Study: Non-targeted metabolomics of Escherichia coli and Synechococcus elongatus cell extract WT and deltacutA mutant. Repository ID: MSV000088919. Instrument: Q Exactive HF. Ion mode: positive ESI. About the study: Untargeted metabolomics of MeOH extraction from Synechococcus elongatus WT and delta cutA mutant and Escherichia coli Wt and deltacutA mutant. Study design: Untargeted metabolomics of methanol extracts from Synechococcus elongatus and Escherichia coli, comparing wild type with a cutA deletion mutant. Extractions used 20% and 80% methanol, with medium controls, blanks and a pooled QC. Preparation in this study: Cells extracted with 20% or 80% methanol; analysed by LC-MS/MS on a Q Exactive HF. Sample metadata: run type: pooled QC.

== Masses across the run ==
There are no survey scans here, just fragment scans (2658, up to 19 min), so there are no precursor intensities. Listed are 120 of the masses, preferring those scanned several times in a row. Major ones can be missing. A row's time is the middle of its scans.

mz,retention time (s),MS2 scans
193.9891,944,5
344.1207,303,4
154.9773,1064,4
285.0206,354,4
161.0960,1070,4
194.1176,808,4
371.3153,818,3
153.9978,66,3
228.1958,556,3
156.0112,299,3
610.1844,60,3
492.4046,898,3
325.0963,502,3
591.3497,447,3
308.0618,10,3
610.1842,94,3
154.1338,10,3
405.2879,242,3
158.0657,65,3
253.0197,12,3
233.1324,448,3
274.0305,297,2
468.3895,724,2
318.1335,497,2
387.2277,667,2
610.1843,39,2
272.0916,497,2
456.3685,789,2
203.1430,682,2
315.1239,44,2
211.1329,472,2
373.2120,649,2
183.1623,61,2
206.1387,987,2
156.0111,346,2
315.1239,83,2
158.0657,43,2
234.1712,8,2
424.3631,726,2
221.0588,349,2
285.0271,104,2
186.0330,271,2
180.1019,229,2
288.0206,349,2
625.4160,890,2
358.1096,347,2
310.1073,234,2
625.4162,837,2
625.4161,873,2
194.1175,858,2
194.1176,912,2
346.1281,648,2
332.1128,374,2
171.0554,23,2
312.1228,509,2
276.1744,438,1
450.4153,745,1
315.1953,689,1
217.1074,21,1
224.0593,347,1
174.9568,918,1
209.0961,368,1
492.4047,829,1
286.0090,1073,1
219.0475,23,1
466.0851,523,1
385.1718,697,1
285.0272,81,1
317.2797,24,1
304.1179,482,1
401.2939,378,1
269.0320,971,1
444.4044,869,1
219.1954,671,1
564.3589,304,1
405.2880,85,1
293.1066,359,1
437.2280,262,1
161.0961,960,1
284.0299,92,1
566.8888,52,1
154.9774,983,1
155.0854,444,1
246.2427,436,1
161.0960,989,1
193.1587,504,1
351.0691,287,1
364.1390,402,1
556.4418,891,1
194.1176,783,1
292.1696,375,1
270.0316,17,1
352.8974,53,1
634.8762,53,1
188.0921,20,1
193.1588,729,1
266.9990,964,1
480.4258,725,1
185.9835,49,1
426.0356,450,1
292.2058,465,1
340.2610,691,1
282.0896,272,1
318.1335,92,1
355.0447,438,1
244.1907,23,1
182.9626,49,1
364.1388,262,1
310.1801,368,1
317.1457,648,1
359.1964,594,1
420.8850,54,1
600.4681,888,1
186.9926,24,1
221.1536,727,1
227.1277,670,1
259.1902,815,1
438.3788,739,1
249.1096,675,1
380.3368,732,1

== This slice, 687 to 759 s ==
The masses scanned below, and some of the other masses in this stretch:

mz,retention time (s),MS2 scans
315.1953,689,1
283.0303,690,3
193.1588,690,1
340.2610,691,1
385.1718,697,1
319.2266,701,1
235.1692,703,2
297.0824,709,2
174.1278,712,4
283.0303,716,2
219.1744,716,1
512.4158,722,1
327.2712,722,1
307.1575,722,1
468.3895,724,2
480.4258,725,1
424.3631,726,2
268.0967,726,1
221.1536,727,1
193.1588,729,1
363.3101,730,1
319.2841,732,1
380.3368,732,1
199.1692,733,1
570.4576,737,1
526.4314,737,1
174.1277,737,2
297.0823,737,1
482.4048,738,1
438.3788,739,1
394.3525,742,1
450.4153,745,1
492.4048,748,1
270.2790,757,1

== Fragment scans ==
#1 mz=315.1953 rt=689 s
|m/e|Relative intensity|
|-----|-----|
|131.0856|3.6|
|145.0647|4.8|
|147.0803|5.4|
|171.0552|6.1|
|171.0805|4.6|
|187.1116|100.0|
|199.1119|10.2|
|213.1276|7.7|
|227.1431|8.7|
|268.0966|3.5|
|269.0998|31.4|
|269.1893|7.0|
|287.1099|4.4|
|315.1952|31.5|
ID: [M+H]+ of C20H26O3; best candidate, uncertain: CC(C)c1ccc2c(c1)C(=O)CC1C(C)(C(=O)O)CCCC21C. Likely class: Prenol lipids.
Fragment ions: m/z 315.1952 C20H27O3+ (precursor) | m/z 227.1431 C16H19O+ (C4H8O2 lost) | m/z 213.1276 C15H17O+ | m/z 199.1119 C14H15O+ | m/z 187.1116 C13H15O+ | m/z 171.0805 C12H11O+ | m/z 147.0803 C10H11O+ | m/z 145.0647 C10H9O+
Ranked candidates for C20H26O3 [M+H]+: CC(C)c1ccc2c(c1)C(=O)CC1C(C)(C(=O)O)CCCC21C, p=0.66 | CC(C)c1ccc2c(c1)C(=O)CC1C(C)(C)CCCC21C(=O)O, p=0.06 | CC(C)c1ccc2c(c1)C(=O)CC1C(C)(OC=O)CCCC21C, p=0.05 | CC(C)c1ccc2c(c1)CC(=O)C1C(C)(C(=O)O)CCCC21C, p=0.04 | CC(C)c1ccc2c(c1)C(=O)CC1(C)C(C(=O)O)CCCC21C, p=0.04 | none of these, p=0.15

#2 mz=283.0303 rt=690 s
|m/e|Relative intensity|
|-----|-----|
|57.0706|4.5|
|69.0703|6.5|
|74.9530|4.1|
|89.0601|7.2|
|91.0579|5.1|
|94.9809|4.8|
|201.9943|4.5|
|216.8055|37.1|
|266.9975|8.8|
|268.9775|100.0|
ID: Reads as inorganic or metal-containing ion. A better scan would help confirm this.

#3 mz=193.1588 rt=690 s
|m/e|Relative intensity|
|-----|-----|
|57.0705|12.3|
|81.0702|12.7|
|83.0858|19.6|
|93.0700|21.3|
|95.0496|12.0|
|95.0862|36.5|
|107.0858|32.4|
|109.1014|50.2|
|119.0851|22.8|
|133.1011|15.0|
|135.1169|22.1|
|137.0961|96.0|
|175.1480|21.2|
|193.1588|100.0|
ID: C13H21O+; most likely C13H20O as [M+H]+. No structure assigned.
Fragment ions: m/z 193.1588 C13H21O+ (precursor) | m/z 175.1480 C13H19+ (H2O lost) | m/z 137.0961 C9H13O+ (C4H8 lost) | m/z 135.1169 C10H15+ (C3H6O lost) | m/z 133.1011 C10H13+ (C3H8O lost) | m/z 119.0851 C9H11+ (C4H10O lost) | m/z 109.1014 C8H13+ (C5H8O lost) | m/z 107.0858 C8H11+ (C5H10O lost) | m/z 95.0862 C7H11+ (C6H10O lost) | m/z 95.0496 C6H7O+ (C7H14 lost) | m/z 93.0700 C7H9+ | m/z 83.0858 C6H11+ | m/z 81.0702 C6H9+ | m/z 57.0705 C4H9+
Ranked candidates for C13H20O [M+H]+: beta-ionone, CC(=O)C=CC1=C(C)CCCC1(C)C, p=0.29 | 2-methyl-3-(2,6,6-trimethylcyclohex-2-en-1-yl)prop-2-enal, CC(C=O)=CC1C(C)=CCCC1(C)C, p=0.04 | 3a,6-dimethyl-6a-propan-2-yl-3,4-dihydro-1H-pentalen-2-one, CC1=CCC2(C)CC(=O)CC12C(C)C, p=0.04 | CC(C)=C1CCC2(C)CC(=O)CC12C, p=0.03 | none of these, p=0.60

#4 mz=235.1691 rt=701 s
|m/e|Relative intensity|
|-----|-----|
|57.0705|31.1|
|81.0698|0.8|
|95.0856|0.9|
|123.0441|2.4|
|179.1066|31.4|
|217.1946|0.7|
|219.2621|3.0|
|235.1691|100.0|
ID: [M+H]+ of C15H22O2, probably 3,5-Ditert-butyl-4-hydroxybenzaldehyde, CC(C)(C)c1cc(C=O)cc(C(C)(C)C)c1O.
Fragment ions: m/z 235.1691 C15H23O2+ (precursor) | m/z 179.1066 C11H15O2+ (C4H8 lost) | m/z 123.0441 C7H7O2+ | m/z 57.0705 C4H9+
Ranked candidates for C15H22O2 [M+H]+: 3,5-Ditert-butyl-4-hydroxybenzaldehyde, CC(C)(C)c1cc(C=O)cc(C(C)(C)C)c1O, p=0.88 | 3,5-Di-tert-butylsalicylaldehyde, CC(C)(C)c1cc(C=O)c(O)c(C(C)(C)C)c1, p=0.06 | none of these, p=0.06

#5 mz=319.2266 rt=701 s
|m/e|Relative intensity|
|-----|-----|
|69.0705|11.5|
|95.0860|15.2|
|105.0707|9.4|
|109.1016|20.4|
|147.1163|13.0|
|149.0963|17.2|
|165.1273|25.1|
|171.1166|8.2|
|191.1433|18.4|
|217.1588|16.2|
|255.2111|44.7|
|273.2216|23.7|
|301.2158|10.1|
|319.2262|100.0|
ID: C20H31O3+; most likely C20H30O3 as [M+H]+. No structure assigned. Likely class: Prenol lipids.
Fragment ions: m/z 319.2262 C20H31O3+ (precursor) | m/z 301.2158 C20H29O2+ (H2O lost) | m/z 273.2216 C19H29O+ (CH2O2 lost) | m/z 255.2111 C19H27+ (CH2O2 + H2O lost) | m/z 217.1588 C15H21O+ | m/z 191.1433 C13H19O+ | m/z 171.1166 C13H15+ | m/z 165.1273 C11H17O+ | m/z 149.0963 C10H13O+ | m/z 147.1163 C11H15+ | m/z 109.1016 C8H13+ | m/z 105.0707 C8H9+ | m/z 95.0860 C7H11+ | m/z 69.0705 C5H9+

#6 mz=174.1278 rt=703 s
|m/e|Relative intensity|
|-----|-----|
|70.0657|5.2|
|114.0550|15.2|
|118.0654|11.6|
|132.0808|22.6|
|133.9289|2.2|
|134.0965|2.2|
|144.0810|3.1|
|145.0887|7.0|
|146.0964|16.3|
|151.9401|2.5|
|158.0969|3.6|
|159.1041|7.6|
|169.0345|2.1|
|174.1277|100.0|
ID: [M+H]+ of C12H15N, probably 2,2,4-Trimethyl-1,2-dihydroquinoline, CC1=CC(C)(C)Nc2ccccc21.
Fragment ions: m/z 174.1277 C12H16N+ (precursor) | m/z 159.1041 C11H13N+• | m/z 158.0969 C11H12N+ (CH4 lost) | m/z 146.0964 C10H12N+ (C2H4 lost) | m/z 145.0887 C10H11N+• | m/z 144.0810 C10H10N+ (C2H6 lost) | m/z 134.0965 C9H12N+ (C3H4 lost) | m/z 132.0808 C9H10N+ (C3H6 lost) | m/z 118.0654 C8H8N+ (C4H8 lost) | m/z 70.0657 C4H8N+
Ranked candidates for C12H15N [M+H]+: 2,2,4-Trimethyl-1,2-dihydroquinoline, CC1=CC(C)(C)Nc2ccccc21, p=0.73 | none of these, p=0.27

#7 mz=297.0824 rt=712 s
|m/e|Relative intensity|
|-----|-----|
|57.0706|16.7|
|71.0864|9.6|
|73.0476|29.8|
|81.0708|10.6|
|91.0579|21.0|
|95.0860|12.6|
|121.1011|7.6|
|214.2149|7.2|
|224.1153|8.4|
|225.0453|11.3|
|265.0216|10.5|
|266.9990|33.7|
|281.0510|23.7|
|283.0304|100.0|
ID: Fragments with one fitting formula: 95.0860 C7H11+.

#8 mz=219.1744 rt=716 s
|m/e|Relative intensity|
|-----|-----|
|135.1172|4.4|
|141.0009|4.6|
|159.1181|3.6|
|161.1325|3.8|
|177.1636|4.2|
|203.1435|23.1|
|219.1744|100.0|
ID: Ion formula C15H23O+; adduct and structure open.
Fragment ions: m/z 219.1744 C15H23O+ (precursor) | m/z 203.1435 C14H19O+ (CH4 lost) | m/z 177.1636 C13H21+ (C2H2O lost) | m/z 161.1325 C12H17+ (C3H6O lost) | m/z 135.1172 C10H15+ (C5H8O lost)

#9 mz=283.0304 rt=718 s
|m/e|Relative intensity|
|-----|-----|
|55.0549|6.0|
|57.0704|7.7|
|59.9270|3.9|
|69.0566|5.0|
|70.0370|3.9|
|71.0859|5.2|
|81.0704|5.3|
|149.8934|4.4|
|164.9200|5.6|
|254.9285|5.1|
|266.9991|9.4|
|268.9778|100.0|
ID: Reads as inorganic or metal-containing ion. A better scan would help confirm this.

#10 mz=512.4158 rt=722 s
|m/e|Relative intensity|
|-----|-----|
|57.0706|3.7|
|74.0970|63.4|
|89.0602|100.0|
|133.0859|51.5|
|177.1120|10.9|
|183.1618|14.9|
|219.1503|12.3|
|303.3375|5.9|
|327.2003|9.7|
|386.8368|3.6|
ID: Tentative composition C26H58NO8+. Likely class: Organooxygen compounds.
Fragment ions: m/z 177.1120 C8H17O4+ | m/z 133.0859 C6H13O3+ | m/z 89.0602 C4H9O2+

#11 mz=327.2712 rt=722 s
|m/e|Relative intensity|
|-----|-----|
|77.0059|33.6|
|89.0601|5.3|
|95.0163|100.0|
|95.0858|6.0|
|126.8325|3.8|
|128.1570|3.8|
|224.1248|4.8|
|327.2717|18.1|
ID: Fragments with one fitting formula: 95.0858 C7H11+, 89.0601 C4H9O2+.

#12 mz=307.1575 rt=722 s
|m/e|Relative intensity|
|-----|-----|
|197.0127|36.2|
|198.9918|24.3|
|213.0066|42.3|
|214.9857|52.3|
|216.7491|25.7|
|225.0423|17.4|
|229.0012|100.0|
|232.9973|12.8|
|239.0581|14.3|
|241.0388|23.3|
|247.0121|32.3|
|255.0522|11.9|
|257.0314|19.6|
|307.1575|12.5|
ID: Unassigned.

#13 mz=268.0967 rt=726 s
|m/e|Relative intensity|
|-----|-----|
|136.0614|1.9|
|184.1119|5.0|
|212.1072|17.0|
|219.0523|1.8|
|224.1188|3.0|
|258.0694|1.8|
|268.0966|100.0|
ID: Ion formula C16H14NO3+; adduct and structure open. Likely class: Coumarins and derivatives.
Fragment ions: m/z 268.0966 C16H14NO3+ (precursor) | m/z 212.1072 C14H14NO+ (C2O2 lost) | m/z 184.1119 C13H14N+ (C3O3 lost)

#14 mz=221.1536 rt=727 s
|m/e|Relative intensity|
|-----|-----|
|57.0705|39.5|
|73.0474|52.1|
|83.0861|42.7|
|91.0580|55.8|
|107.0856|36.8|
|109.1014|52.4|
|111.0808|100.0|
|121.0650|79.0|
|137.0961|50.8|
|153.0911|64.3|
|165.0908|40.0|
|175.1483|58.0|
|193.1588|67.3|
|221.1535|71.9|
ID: Ion formula C14H21O2+; adduct and structure open.
Fragment ions: m/z 221.1535 C14H21O2+ (precursor) | m/z 193.1588 C13H21O+ (CO lost) | m/z 175.1483 C13H19+ (CH2O2 lost) | m/z 165.0908 C10H13O2+ (C4H8 lost) | m/z 153.0911 C9H13O2+ (C5H8 lost) | m/z 137.0961 C9H13O+ (C5H8O lost) | m/z 121.0650 C8H9O+ | m/z 111.0808 C7H11O+ | m/z 109.1014 C8H13+ | m/z 107.0856 C8H11+ | m/z 83.0861 C6H11+ | m/z 57.0705 C4H9+

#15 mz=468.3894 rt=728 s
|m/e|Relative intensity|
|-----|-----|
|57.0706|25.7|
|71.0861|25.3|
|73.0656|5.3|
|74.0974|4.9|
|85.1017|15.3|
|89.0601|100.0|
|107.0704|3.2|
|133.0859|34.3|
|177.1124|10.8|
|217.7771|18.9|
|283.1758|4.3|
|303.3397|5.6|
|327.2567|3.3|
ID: Tentatively Hexaethylene glycol monododecyl ether, CCCCCCCCCCCCOCCOCCOCCOCCOCCOCCO or a related isomer (C24H50O7, [M+NH4]+). Likely class: Organooxygen compounds.
Fragment ions: m/z 283.1758 C12H27O7+ | m/z 85.1017 C6H13+ | m/z 73.0656 C4H9O+ | m/z 71.0861 C5H11+ | m/z 57.0706 C4H9+

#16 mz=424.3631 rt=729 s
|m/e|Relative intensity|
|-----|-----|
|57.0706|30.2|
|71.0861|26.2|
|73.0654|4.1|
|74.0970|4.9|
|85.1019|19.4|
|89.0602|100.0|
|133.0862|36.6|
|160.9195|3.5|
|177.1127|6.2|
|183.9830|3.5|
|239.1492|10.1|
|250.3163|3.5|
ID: Tentatively Laureth-5, CCCCCCCCCCCCOCCOCCOCCOCCOCCO or a related isomer (C22H46O6, [M+NH4]+). Likely class: Organooxygen compounds.
Fragment ions: m/z 239.1492 C10H23O6+ | m/z 85.1019 C6H13+ | m/z 73.0654 C4H9O+ | m/z 71.0861 C5H11+ | m/z 57.0706 C4H9+

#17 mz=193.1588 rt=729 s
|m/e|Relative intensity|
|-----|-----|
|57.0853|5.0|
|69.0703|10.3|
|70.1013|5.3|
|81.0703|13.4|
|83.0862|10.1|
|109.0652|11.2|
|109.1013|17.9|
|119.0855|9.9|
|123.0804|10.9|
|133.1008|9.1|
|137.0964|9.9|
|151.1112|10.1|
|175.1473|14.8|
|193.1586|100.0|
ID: C13H21O+; most likely C13H20O as [M+H]+. No structure assigned.
Fragment ions: m/z 193.1586 C13H21O+ (precursor) | m/z 151.1112 C10H15O+ (C3H6 lost) | m/z 137.0964 C9H13O+ (C4H8 lost) | m/z 133.1008 C10H13+ (C3H8O lost) | m/z 123.0804 C8H11O+ (C5H10 lost) | m/z 119.0855 C9H11+ (C4H10O lost) | m/z 109.1013 C8H13+ (C5H8O lost) | m/z 109.0652 C7H9O+ (C6H12 lost) | m/z 83.0862 C6H11+ | m/z 81.0703 C6H9+ | m/z 69.0703 C5H9+
Ranked candidates for C13H20O [M+H]+: Damascone, CC=CC(=O)C1=C(C)CCCC1(C)C, p=0.18 | CC(C)=C1C(=O)C2(C)CCC1C2(C)C, p=0.08 | 3,3a,7,7-tetramethyl-4,5,6,7a-tetrahydroinden-1-one, CC1=CC(=O)C2C(C)(C)CCCC12C, p=0.03 | 4a,8,8-trimethyl-4,5,6,7-tetrahydro-3H-naphthalen-2-one, CC1(C)CCCC2(C)CCC(=O)C=C12, p=0.03 | none of these, p=0.68

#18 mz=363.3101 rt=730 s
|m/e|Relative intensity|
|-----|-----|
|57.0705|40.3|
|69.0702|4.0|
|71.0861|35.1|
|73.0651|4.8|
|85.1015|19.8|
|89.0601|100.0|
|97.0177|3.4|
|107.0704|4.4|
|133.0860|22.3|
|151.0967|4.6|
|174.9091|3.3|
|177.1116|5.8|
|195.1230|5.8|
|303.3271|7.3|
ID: Likely 3,6,9,12-Tetraoxatetracosan-1-ol, CCCCCCCCCCCCOCCOCCOCCOCCO or a close isomer (C20H42O5, [M+H]+). Likely class: Organooxygen compounds.
Fragment ions: m/z 195.1230 C8H19O5+ | m/z 151.0967 C6H15O4+ | m/z 107.0704 C4H11O3+ | m/z 85.1015 C6H13+ | m/z 73.0651 C4H9O+ | m/z 71.0861 C5H11+ | m/z 69.0702 C5H9+ | m/z 57.0705 C4H9+

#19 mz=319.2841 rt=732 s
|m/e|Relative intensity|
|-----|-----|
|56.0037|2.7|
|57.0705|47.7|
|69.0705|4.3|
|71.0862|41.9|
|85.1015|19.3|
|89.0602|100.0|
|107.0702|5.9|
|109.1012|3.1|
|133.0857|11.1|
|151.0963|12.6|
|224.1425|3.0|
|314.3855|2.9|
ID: Triethylene Glycol Monododecyl Ether, C18H38O4, [M+H]+, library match (level 2). SMILES CCCCCCCCCCCCOCCOCCOCCO Chain isomers are possible.
Fragment ions: m/z 151.0963 C6H15O4+ | m/z 107.0702 C4H11O3+ | m/z 85.1015 C6H13+ | m/z 71.0862 C5H11+ | m/z 57.0705 C4H9+

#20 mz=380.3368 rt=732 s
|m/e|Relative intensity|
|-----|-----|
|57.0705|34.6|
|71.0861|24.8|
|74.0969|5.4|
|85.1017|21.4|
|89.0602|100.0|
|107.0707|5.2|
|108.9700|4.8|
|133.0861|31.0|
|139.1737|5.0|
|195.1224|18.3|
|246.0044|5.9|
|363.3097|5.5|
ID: Elutes with scan 18, and the two masses fit one molecule, C20H42O5, as [M+H]+ there and [M+NH4]+ here. Likely 3,6,9,12-Tetraoxatetracosan-1-ol, CCCCCCCCCCCCOCCOCCOCCOCCO or a close isomer (C20H42O5, [M+NH4]+). Likely class: Organooxygen compounds.
Fragment ions: m/z 195.1224 C8H19O5+ | m/z 107.0707 C4H11O3+ | m/z 85.1017 C6H13+ | m/z 71.0861 C5H11+ | m/z 57.0705 C4H9+

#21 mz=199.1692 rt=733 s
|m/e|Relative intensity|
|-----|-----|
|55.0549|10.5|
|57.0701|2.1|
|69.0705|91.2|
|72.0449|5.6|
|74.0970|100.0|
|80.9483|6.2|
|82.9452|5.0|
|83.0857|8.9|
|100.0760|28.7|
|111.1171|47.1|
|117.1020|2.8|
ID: Ion formula C12H23O2+; adduct and structure open.
Fragment ions: m/z 111.1171 C8H15+ (C4H8O2 lost) | m/z 83.0857 C6H11+ | m/z 69.0705 C5H9+ | m/z 55.0549 C4H7+
Ranked candidates: CC(C)C(=O)OCC(C)(C)C(O)C(C)C as [M+H-H2O]+, p=0.12 | [(E)-6-methylhept-4-enyl] 2-methylpropanoate, CC(C)C=CCCCOC(=O)C(C)C as [M+H]+, p=0.03 | none of these, p=0.85

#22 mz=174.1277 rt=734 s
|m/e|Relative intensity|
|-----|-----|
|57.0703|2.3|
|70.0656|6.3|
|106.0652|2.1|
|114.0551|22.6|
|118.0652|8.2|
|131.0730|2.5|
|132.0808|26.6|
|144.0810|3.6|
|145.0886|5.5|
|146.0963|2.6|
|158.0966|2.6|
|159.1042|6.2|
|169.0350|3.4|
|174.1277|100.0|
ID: [M+H]+ of C12H15N, probably 2,2,4-Trimethyl-1,2-dihydroquinoline, CC1=CC(C)(C)Nc2ccccc21.
Fragment ions: m/z 174.1277 C12H16N+ (precursor) | m/z 159.1042 C11H13N+• | m/z 158.0966 C11H12N+ (CH4 lost) | m/z 146.0963 C10H12N+ (C2H4 lost) | m/z 145.0886 C10H11N+• | m/z 144.0810 C10H10N+ (C2H6 lost) | m/z 132.0808 C9H10N+ (C3H6 lost) | m/z 118.0652 C8H8N+ (C4H8 lost) | m/z 106.0652 C7H8N+ (C5H8 lost) | m/z 70.0656 C4H8N+ | m/z 57.0703 C4H9+
Ranked candidates for C12H15N [M+H]+: 2,2,4-Trimethyl-1,2-dihydroquinoline, CC1=CC(C)(C)Nc2ccccc21, p=0.74 | none of these, p=0.26

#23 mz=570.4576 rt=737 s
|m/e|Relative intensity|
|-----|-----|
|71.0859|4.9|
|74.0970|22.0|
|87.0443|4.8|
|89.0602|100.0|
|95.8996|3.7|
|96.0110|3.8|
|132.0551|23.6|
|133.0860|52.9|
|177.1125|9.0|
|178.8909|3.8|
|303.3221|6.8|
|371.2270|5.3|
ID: Ion formula C29H64NO9+; adduct and structure open. Likely class: Organooxygen compounds.
Fragment ions: m/z 371.2270 C16H35O9+ | m/z 177.1125 C8H17O4+ | m/z 133.0860 C6H13O3+ | m/z 89.0602 C4H9O2+ | m/z 87.0443 C4H7O2+ | m/z 71.0859 C5H11+

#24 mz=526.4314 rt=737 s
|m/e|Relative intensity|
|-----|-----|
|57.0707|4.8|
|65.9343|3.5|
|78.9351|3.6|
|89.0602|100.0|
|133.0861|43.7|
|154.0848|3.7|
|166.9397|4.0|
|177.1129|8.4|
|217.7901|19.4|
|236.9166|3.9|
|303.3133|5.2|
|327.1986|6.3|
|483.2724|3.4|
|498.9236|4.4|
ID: Tentatively CCCCCCCCCCCCCOCCOCCOCCOCCOCCOCCOCCO or a related isomer (C27H56O8, [M+NH4]+). Likely class: Organooxygen compounds. A better scan would help confirm this.
Fragment ions: m/z 57.0707 C4H9+

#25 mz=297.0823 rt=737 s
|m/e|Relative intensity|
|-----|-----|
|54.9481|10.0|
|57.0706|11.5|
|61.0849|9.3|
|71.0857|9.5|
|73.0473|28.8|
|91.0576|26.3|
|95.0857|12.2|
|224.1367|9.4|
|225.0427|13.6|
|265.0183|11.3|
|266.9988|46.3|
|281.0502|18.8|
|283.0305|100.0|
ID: Fragments with one fitting formula: 95.0857 C7H11+, 71.0857 C5H11+.

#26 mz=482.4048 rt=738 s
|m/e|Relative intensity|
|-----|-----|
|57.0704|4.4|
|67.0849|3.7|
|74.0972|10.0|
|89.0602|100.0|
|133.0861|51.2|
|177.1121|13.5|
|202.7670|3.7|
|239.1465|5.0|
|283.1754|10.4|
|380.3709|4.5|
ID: C25H56NO7+; most likely C25H52O7 as [M+NH4]+. No structure assigned. Likely class: Organooxygen compounds.
Fragment ions: m/z 283.1754 C12H27O7+ | m/z 57.0704 C4H9+
Ranked candidates for C25H52O7 [M+NH4]+: CCCCCCCCCCCCCOCCOCCOCCOCCOCCOCCO, p=0.21 | CCCCCCCCCCCC(C)OCCOCCOCCOCCOCCOCCO (in silico), p=0.12 | CC(C)CCCCCCCCCCOCCOCCOCCOCCOCCOCCO, p=0.03 | none of these, p=0.64

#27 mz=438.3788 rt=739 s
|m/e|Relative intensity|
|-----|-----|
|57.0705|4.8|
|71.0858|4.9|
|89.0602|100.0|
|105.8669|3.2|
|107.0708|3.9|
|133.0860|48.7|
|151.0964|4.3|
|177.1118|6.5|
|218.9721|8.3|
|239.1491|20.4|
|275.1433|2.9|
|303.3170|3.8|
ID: C23H52NO6+; most likely C23H48O6 as [M+NH4]+. No structure assigned. Likely class: Organooxygen compounds.
Fragment ions: m/z 239.1491 C10H23O6+ | m/z 151.0964 C6H15O4+ | m/z 71.0858 C5H11+ | m/z 57.0705 C4H9+
Ranked candidates for C23H48O6 [M+NH4]+: 2-[2-[2-[2-(2-tridecoxyethoxy)ethoxy]ethoxy]ethoxy]ethanol, CCCCCCCCCCCCCOCCOCCOCCOCCOCCO, p=0.13 | CCCCCCCCCCCC(C)OCCOCCOCCOCCOCCO (in silico), p=0.08 | CCCCCCCC(CCCCC)OCCOCCOCCOCCOCCO, p=0.03 | none of these, p=0.76

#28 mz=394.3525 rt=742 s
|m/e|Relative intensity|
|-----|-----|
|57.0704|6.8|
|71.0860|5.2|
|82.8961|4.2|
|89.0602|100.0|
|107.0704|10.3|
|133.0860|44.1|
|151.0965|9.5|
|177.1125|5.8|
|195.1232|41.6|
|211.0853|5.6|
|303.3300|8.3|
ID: C21H48NO5+; most likely C21H44O5 as [M+NH4]+. No structure assigned. Likely class: Organooxygen compounds.
Fragment ions: m/z 195.1232 C8H19O5+ | m/z 151.0965 C6H15O4+ | m/z 107.0704 C4H11O3+ | m/z 71.0860 C5H11+ | m/z 57.0704 C4H9+
Ranked candidates for C21H44O5 [M+NH4]+: 2-[2-[2-(2-tridecoxyethoxy)ethoxy]ethoxy]ethanol, CCCCCCCCCCCCCOCCOCCOCCOCCO, p=0.13 | 2-[2-[2-(2-tridecan-7-yloxyethoxy)ethoxy]ethoxy]ethanol, CCCCCCC(CCCCCC)OCCOCCOCCOCCO, p=0.06 | CCCCCCCCCCCC(C)OCCOCCOCCOCCO (in silico), p=0.04 | none of these, p=0.77

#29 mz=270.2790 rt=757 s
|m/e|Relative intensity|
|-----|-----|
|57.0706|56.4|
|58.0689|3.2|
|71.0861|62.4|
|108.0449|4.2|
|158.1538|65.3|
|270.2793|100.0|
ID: C17H36NO+; most likely C17H35NO as [M+H]+. No structure assigned.
Fragment ions: m/z 270.2793 C17H36NO+ (precursor) | m/z 158.1538 C9H20NO+ | m/z 71.0861 C5H11+ | m/z 57.0706 C4H9+
Ranked candidates for C17H35NO [M+H]+: N,N-bis(2-ethylhexyl)formamide, CCCCC(CC)CN(C=O)CC(CC)CCCC, p=0.28 | N,N-dioctylformamide, CCCCCCCCN(C=O)CCCCCCCC, p=0.06 | N-octylnonanamide, CCCCCCCCNC(=O)CCCCCCCC, p=0.04 | none of these, p=0.62

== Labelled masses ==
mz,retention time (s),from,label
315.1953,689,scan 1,"tentatively CC(C)c1ccc2c(c1)C(=O)CC1C(C)(C(=O)O)CCCC21C, C20H26O3 [M+H]+"
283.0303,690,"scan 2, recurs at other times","probably an inorganic or metal-containing ion (perhaps background, or a peak's tail)"
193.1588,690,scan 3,probably C13H20O [M+H]+
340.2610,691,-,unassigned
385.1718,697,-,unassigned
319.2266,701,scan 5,probably C20H30O3 [M+H]+
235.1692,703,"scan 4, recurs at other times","likely 3,5-Ditert-butyl-4-hydroxybenzaldehyde, C15H22O2 [M+H]+, usually a lab contaminant (perhaps background, or a peak's tail)"
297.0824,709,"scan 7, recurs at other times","unassigned (perhaps background, or a peak's tail)"
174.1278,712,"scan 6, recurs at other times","likely 2,2,4-Trimethyl-1,2-dihydroquinoline, C12H15N [M+H]+, usually a lab contaminant (perhaps background, or a peak's tail)"
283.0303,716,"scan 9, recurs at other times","probably an inorganic or metal-containing ion (perhaps background, or a peak's tail)"
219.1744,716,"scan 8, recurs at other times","C15H23O+ (perhaps background, or a peak's tail)"
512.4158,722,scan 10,tentatively C26H58NO8+
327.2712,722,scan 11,unassigned
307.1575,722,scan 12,unassigned
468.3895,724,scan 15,"tentatively Hexaethylene glycol monododecyl ether or an isomer, C24H50O7 [M+NH4]+, usually a lab contaminant"
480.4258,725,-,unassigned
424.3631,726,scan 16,"tentatively Laureth-5 or an isomer, C22H46O6 [M+NH4]+, usually a lab contaminant"
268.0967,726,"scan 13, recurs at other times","C16H14NO3+ (perhaps background, or a peak's tail)"
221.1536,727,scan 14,C14H21O2+
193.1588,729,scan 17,probably C13H20O [M+H]+
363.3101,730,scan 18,"likely 3,6,9,12-Tetraoxatetracosan-1-ol or an isomer, C20H42O5 [M+H]+, usually a lab contaminant"
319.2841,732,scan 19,"putatively Triethylene Glycol Monododecyl Ether or an isomer, C18H38O4 [M+H]+, usually a lab contaminant"
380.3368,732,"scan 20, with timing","probably [M+NH4]+ of the molecule that gives 363.3101 (likely 3,6,9,12-Tetraoxatetracosan-1-ol or an isomer), usually a lab contaminant"
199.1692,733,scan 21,C12H23O2+
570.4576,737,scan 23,"C29H64NO9+, in a PEG-type series, so probably a contaminant"
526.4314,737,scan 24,"tentatively CCCCCCCCCCCCCOCCOCCOCCOCCOCCOCCOCCO or an isomer, C27H56O8 [M+NH4]+, usually a lab contaminant"
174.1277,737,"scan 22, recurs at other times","likely 2,2,4-Trimethyl-1,2-dihydroquinoline, C12H15N [M+H]+, usually a lab contaminant (perhaps background, or a peak's tail)"
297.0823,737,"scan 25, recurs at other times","unassigned (perhaps background, or a peak's tail)"
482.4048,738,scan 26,"probably C25H52O7 [M+NH4]+, in a PEG-type series, so probably a contaminant"
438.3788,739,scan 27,"probably C23H48O6 [M+NH4]+, in a PEG-type series, so probably a contaminant"
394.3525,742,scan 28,"probably C21H44O5 [M+NH4]+, in a PEG-type series, so probably a contaminant"
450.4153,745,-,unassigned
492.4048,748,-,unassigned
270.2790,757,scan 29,probably C17H35NO [M+H]+

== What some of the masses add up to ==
- At 730 s, 2 masses probably come from one molecule, likely 3,6,9,12-Tetraoxatetracosan-1-ol or an isomer (C20H42O5), usually a lab contaminant: 363.3101 [M+H]+ and 380.3368 [M+NH4]+.